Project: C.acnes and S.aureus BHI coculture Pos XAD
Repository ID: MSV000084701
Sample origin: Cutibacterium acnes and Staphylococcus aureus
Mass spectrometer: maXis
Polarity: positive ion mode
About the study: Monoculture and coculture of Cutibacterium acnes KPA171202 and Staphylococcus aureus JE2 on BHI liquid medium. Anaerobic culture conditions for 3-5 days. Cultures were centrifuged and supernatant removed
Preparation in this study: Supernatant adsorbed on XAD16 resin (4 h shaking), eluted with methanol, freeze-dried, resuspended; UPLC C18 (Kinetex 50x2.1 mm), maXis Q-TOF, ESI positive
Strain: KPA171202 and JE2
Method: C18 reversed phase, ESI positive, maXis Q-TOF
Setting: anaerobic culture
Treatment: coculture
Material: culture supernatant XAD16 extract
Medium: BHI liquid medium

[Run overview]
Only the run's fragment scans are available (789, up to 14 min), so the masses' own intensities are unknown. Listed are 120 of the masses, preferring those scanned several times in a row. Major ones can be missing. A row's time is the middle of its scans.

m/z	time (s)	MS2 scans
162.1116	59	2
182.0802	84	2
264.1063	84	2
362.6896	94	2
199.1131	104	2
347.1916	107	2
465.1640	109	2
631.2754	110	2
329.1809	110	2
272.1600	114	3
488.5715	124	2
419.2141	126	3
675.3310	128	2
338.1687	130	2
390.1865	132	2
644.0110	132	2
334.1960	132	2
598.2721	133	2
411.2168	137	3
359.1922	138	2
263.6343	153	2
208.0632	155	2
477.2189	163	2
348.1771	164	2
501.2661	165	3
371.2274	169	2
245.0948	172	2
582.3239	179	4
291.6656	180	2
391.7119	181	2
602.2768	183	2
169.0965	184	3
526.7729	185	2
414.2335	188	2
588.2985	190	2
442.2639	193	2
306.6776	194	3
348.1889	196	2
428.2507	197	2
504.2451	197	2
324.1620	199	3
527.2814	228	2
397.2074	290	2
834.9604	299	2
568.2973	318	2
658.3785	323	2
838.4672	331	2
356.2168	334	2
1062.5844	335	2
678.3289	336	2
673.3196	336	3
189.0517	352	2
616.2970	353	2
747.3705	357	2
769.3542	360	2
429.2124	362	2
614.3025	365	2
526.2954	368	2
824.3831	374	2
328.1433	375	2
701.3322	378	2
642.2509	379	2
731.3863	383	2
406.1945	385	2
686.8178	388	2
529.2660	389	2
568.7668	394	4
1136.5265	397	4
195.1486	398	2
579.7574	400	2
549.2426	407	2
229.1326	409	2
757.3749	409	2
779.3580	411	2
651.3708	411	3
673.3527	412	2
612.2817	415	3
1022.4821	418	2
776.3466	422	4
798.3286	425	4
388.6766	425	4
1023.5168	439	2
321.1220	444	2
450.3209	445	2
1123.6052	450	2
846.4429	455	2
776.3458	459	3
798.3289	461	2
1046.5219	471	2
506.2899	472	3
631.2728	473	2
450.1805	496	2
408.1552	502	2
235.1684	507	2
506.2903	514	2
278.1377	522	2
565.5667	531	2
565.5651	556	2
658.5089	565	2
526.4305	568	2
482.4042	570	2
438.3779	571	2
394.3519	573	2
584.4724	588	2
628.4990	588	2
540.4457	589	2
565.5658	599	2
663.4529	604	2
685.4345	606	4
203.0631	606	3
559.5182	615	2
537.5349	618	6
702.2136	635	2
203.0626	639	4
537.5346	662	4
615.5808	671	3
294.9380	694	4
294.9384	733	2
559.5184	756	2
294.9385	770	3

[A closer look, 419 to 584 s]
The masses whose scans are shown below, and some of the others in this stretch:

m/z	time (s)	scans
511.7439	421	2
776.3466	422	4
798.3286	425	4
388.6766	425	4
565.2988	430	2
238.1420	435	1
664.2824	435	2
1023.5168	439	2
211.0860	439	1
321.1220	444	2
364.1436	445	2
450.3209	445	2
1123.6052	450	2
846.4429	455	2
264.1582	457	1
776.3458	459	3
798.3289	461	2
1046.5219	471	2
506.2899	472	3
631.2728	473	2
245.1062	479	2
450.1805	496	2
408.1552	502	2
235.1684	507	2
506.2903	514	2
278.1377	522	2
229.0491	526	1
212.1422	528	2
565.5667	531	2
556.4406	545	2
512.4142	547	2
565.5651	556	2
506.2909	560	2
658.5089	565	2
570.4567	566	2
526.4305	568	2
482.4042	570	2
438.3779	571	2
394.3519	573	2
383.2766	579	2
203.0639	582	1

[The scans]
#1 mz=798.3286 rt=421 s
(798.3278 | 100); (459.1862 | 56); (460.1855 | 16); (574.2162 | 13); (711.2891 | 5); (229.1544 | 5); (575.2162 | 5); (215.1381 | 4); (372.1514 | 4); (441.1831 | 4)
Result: Likely formula C35H49N7O13 ([M+Na]+, ion C35H49N7NaO13+). Likely class: Polypeptides. This ion alone may not settle the call.
Peaks: m/z 798.3278 C35H49N7NaO13+ (precursor) | m/z 215.1381 C10H19N2O3+

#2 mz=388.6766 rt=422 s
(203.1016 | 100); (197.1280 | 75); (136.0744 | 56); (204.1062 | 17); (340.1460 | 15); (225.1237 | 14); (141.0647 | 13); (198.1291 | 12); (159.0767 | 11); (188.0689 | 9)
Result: Small ions: 141.0647 C6H9N2O2+.

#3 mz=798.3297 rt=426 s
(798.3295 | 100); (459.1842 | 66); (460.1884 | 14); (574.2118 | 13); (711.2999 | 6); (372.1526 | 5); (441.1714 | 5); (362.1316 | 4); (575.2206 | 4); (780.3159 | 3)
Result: Likely formula C35H49N7O13 ([M+Na]+, ion C35H49N7NaO13+). This ion alone may not settle the call.
Peaks: m/z 798.3295 C35H49N7NaO13+ (precursor) | m/z 780.3159 C35H47N7NaO12+ (loss of H2O) | m/z 711.2999 C34H43N6O11+

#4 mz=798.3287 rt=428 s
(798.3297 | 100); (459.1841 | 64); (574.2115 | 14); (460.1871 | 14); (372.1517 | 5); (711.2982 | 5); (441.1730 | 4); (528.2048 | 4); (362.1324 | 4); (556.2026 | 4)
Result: Tentative composition C35H49N7NaO13+. This ion alone may not settle the call.

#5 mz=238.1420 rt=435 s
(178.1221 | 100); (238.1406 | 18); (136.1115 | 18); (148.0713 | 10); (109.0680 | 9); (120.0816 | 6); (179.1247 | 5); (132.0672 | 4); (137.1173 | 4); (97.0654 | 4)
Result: Likely formula C13H19NO3 ([M+H]+, ion C13H20NO3+). A better scan would help confirm this.
Peaks: m/z 238.1406 C13H20NO3+ (precursor) | m/z 178.1221 C11H16NO+ (loss of C2H4O2) | m/z 136.1115 C9H14N+

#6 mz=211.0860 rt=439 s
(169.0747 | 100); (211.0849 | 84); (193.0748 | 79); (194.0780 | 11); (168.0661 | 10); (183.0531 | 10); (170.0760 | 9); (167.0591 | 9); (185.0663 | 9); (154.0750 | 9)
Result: Tentatively 1-acetyl beta carboline, CC(=O)c1nccc2c1[nH]c1ccccc12 (C13H10N2O, [M+H]+). A better scan would help confirm this.
Peaks: m/z 193.0748 C13H9N2+ (loss of H2O) | m/z 169.0747 C11H9N2+ (loss of C2H2O) | m/z 167.0591 C11H7N2+ (loss of C2H4O)
Candidates for C13H10N2O [M+H]+, with the chance of each: 1-acetyl beta carboline, CC(=O)c1nccc2c1[nH]c1ccccc12: 0.68 | 1-(3H-benzo[e]benzimidazol-2-yl)ethanone, CC(=O)c1nc2c(ccc3ccccc32)[nH]1: 0.04 | not listed: 0.28

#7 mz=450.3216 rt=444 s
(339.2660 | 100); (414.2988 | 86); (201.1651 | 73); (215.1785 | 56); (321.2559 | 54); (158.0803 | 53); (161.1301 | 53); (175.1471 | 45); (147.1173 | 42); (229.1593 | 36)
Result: Tentatively Glycoursodeoxycholic acid, CC(CCC(=O)NCC(=O)O)C1CCC2C3C(O)CC4CC(O)CCC4(C)C3CCC12C (C26H43NO5, [M+H]+). Likely class: Steroids and steroid derivatives.
Peaks: m/z 414.2988 C26H40NO3+ (loss of 2 H2O) | m/z 339.2660 C24H35O+ | m/z 321.2559 C24H33+ | m/z 229.1593 C16H21O+ | m/z 215.1785 C16H23+ | m/z 175.1471 C13H19+ | m/z 158.0803 C7H12NO3+ | m/z 147.1173 C11H15+
Candidates for C26H43NO5 [M+H]+, with the chance of each: Glycoursodeoxycholic acid, CC(CCC(=O)NCC(=O)O)C1CCC2C3C(O)CC4CC(O)CCC4(C)C3CCC12C: 0.65 | glycodeoxycholic acid, CC(CCC(=O)NCC(=O)O)C1CCC2C3CCC4CC(O)CCC4(C)C3CC(O)C12C: 0.03 | not listed: 0.32

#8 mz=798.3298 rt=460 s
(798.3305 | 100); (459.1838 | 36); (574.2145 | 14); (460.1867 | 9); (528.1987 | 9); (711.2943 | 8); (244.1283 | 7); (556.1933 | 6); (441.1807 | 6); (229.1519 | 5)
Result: Tentative composition C35H49N7NaO13+. This ion alone may not settle the call.
Peaks: m/z 798.3305 C35H49N7NaO13+ (precursor) | m/z 229.1519 C9H22N2NaO3+

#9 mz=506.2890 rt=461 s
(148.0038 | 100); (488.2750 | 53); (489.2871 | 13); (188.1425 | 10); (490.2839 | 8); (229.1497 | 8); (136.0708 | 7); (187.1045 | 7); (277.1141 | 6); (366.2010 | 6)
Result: [M+Na]+ of C26H45NO5S; probably Taurolithocholic acid, CC(CCC(=O)NCCS(=O)(=O)O)C1CCC2C3CCC4CC(O)CCC4(C)C3CCC12C or a near isomer.
Peaks: m/z 489.2871 C26H44NNaO4S+• | m/z 188.1425 C13H18N+ | m/z 148.0038 C2H7NNaO3S+
Candidates for C26H45NO5S [M+Na]+, with the chance of each: CC(CCC(=O)NCCS(=O)(=O)O)C1CCC2C3C(O)CC4CCCCC4(C)C3CCC12C: 0.06 | Taurolithocholic acid, CC(CCC(=O)NCCS(=O)(=O)O)C1CCC2C3CCC4CC(O)CCC4(C)C3CCC12C: 0.06 | not listed: 0.88

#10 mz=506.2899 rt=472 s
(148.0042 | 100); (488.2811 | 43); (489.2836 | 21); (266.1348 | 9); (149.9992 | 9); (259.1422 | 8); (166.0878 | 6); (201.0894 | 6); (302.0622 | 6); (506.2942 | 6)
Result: [M+Na]+ of C26H45NO5S; probably Taurolithocholic acid, CC(CCC(=O)NCCS(=O)(=O)O)C1CCC2C3CCC4CC(O)CCC4(C)C3CCC12C or a near isomer.
Peaks: m/z 506.2942 C26H45NNaO5S+ (precursor) | m/z 488.2811 C26H43NNaO4S+ (loss of H2O) | m/z 266.1348 C12H21NNaO4+ | m/z 201.0894 C13H13O2+ | m/z 148.0042 C2H7NNaO3S+
Candidates for C26H45NO5S [M+Na]+, with the chance of each: Taurolithocholic acid, CC(CCC(=O)NCCS(=O)(=O)O)C1CCC2C3CCC4CC(O)CCC4(C)C3CCC12C: 0.06 | CC(CCC(=O)NCCS(=O)(=O)O)C1CCC2C3C(O)CC4CCCCC4(C)C3CCC12C: 0.04 | not listed: 0.90

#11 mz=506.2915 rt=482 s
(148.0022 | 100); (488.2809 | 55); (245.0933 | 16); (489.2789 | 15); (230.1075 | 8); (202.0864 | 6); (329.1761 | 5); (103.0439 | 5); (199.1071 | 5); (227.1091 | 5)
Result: Likely formula C26H45NO5S ([M+Na]+, ion C26H45NNaO5S+).
Peaks: m/z 488.2809 C26H43NNaO4S+ (loss of H2O) | m/z 227.1091 C12H19O2S+
Candidates for C26H45NO5S [M+Na]+, with the chance of each: CC(CCC(=O)NCCS(=O)(=O)O)C1CCC2C3C(O)CC4CCCCC4(C)C3CCC12C: 0.08 | CC(CCC(=O)NCCS(=O)(=O)O)C1CCC2C3CCC4CC(O)CCC4(C)C3CC(C)C12: 0.04 | not listed: 0.88

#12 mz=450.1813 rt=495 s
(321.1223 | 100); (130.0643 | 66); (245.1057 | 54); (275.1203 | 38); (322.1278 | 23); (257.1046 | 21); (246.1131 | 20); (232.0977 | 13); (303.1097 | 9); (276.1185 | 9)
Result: Small ions: 130.0643 C9H8N+. Often a marker: 130.0643 (indole methylene); isomers are possible.

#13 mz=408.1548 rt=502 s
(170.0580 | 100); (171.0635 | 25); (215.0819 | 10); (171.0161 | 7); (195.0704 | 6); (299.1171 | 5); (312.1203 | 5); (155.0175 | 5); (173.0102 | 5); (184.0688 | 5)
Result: Tentative composition C22H22N3O5+. A better scan would help confirm this.

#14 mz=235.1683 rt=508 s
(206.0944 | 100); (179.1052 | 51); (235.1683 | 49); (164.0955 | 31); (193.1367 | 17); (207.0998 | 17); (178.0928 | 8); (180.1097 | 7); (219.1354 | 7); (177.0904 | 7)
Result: Tentative composition C15H23O2+.

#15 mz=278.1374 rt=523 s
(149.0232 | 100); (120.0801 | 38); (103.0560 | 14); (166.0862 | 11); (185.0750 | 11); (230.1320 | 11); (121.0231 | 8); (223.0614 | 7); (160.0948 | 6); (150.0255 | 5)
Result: Likely formula C15H19NO4 ([M+H]+, ion C15H20NO4+). Likely class: Carboxylic acids and derivatives. A better scan would help confirm this.
Peaks: m/z 166.0862 C9H12NO2+ | m/z 149.0232 C8H5O3+ | m/z 120.0801 C8H10N+

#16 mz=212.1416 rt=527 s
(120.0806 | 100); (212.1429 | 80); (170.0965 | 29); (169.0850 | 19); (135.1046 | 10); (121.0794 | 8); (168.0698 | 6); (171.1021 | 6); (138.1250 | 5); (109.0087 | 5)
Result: Likely formula C15H17N ([M+H]+, ion C15H18N+). Likely class: Benzene and substituted derivatives. A better scan would help confirm this.
Peaks: m/z 212.1429 C15H18N+ (precursor) | m/z 170.0965 C12H12N+ (loss of C3H6) | m/z 135.1046 C9H13N+• | m/z 120.0806 C8H10N+ (loss of C7H8)
Candidates for C15H17N [M+H]+, with the chance of each: N-phenyl-4-propan-2-ylaniline, CC(C)c1ccc(Nc2ccccc2)cc1: 0.49 | not listed: 0.51

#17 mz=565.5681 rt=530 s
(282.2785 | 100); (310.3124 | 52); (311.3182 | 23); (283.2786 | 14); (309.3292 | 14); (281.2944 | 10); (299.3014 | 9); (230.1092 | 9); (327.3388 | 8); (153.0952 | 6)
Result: [M+H]+ of C36H72N2O2; probably N-[2-(hexadecanoylamino)ethyl]octadecanamide, CCCCCCCCCCCCCCCCCC(=O)NCCNC(=O)CCCCCCCCCCCCCCC or a near isomer. Likely class: Fatty Acyls. A better scan would help confirm this.
Peaks: m/z 282.2785 C18H36NO+ | m/z 281.2944 C18H37N2+

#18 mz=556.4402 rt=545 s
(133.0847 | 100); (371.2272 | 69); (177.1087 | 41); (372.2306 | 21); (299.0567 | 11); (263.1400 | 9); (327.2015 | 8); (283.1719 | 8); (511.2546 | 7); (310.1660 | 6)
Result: [M+NH4]+ of C28H58O9; a weak lead is Octaethylene glycol monododecyl ether, CCCCCCCCCCCCOCCOCCOCCOCCOCCOCCOCCOCCO or something close to it. Likely class: Organooxygen compounds.
Peaks: m/z 371.2272 C16H35O9+ | m/z 327.2015 C14H31O8+ | m/z 133.0847 C6H13O3+

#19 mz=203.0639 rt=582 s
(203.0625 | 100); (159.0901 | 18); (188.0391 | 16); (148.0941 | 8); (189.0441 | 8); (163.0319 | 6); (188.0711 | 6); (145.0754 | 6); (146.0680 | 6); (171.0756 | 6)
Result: Tentative composition C11H11N2S+.

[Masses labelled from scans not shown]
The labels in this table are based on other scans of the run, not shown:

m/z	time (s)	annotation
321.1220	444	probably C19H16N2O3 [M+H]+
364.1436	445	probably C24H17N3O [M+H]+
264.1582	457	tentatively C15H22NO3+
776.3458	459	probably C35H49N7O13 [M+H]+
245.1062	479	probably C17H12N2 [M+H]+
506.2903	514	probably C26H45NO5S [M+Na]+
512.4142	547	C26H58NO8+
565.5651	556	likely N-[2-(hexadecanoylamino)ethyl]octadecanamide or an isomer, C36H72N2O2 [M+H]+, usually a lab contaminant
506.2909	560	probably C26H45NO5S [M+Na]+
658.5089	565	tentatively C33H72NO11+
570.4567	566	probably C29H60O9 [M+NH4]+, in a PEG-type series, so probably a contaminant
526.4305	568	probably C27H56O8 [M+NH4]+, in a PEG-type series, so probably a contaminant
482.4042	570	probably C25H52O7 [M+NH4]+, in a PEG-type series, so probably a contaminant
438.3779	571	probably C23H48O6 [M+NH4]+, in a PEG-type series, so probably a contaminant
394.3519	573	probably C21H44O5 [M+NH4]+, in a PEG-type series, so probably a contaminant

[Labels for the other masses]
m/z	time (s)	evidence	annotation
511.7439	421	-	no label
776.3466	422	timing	probably [M+H]+ of the molecule that gives 798.3286 (C35H49N7O13)
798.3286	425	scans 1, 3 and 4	probably C35H49N7O13 [M+Na]+
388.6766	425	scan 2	no label
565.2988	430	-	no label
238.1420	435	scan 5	probably C13H19NO3 [M+H]+
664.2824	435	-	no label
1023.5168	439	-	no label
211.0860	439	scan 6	tentatively 1-acetyl beta carboline, C13H10N2O [M+H]+
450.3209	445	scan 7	tentatively Glycoursodeoxycholic acid, C26H43NO5 [M+H]+
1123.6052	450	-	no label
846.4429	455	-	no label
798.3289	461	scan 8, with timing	probably [M+Na]+ of the molecule that gives 776.3458 (C35H49N7O13)
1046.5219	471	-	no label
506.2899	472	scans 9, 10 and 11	likely Taurolithocholic acid or an isomer, C26H45NO5S [M+Na]+
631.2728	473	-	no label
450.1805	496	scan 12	no label
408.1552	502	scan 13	tentatively C22H22N3O5+
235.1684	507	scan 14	tentatively C15H23O2+
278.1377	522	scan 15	probably C15H19NO4 [M+H]+
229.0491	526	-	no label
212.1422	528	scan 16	probably C15H17N [M+H]+
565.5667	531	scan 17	likely N-[2-(hexadecanoylamino)ethyl]octadecanamide or an isomer, C36H72N2O2 [M+H]+, usually a lab contaminant
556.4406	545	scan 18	tentatively Octaethylene glycol monododecyl ether or an isomer, C28H58O9 [M+NH4]+, usually a lab contaminant
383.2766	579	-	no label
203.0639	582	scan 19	tentatively C11H11N2S+

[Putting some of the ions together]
- At 425 s, 2 masses probably come from one molecule, C35H49N7O13: 798.3286 [M+Na]+ and 776.3466 [M+H]+.
- At 459 s, 2 masses probably come from one molecule, C35H49N7O13: 776.3458 [M+H]+ and 798.3289 [M+Na]+.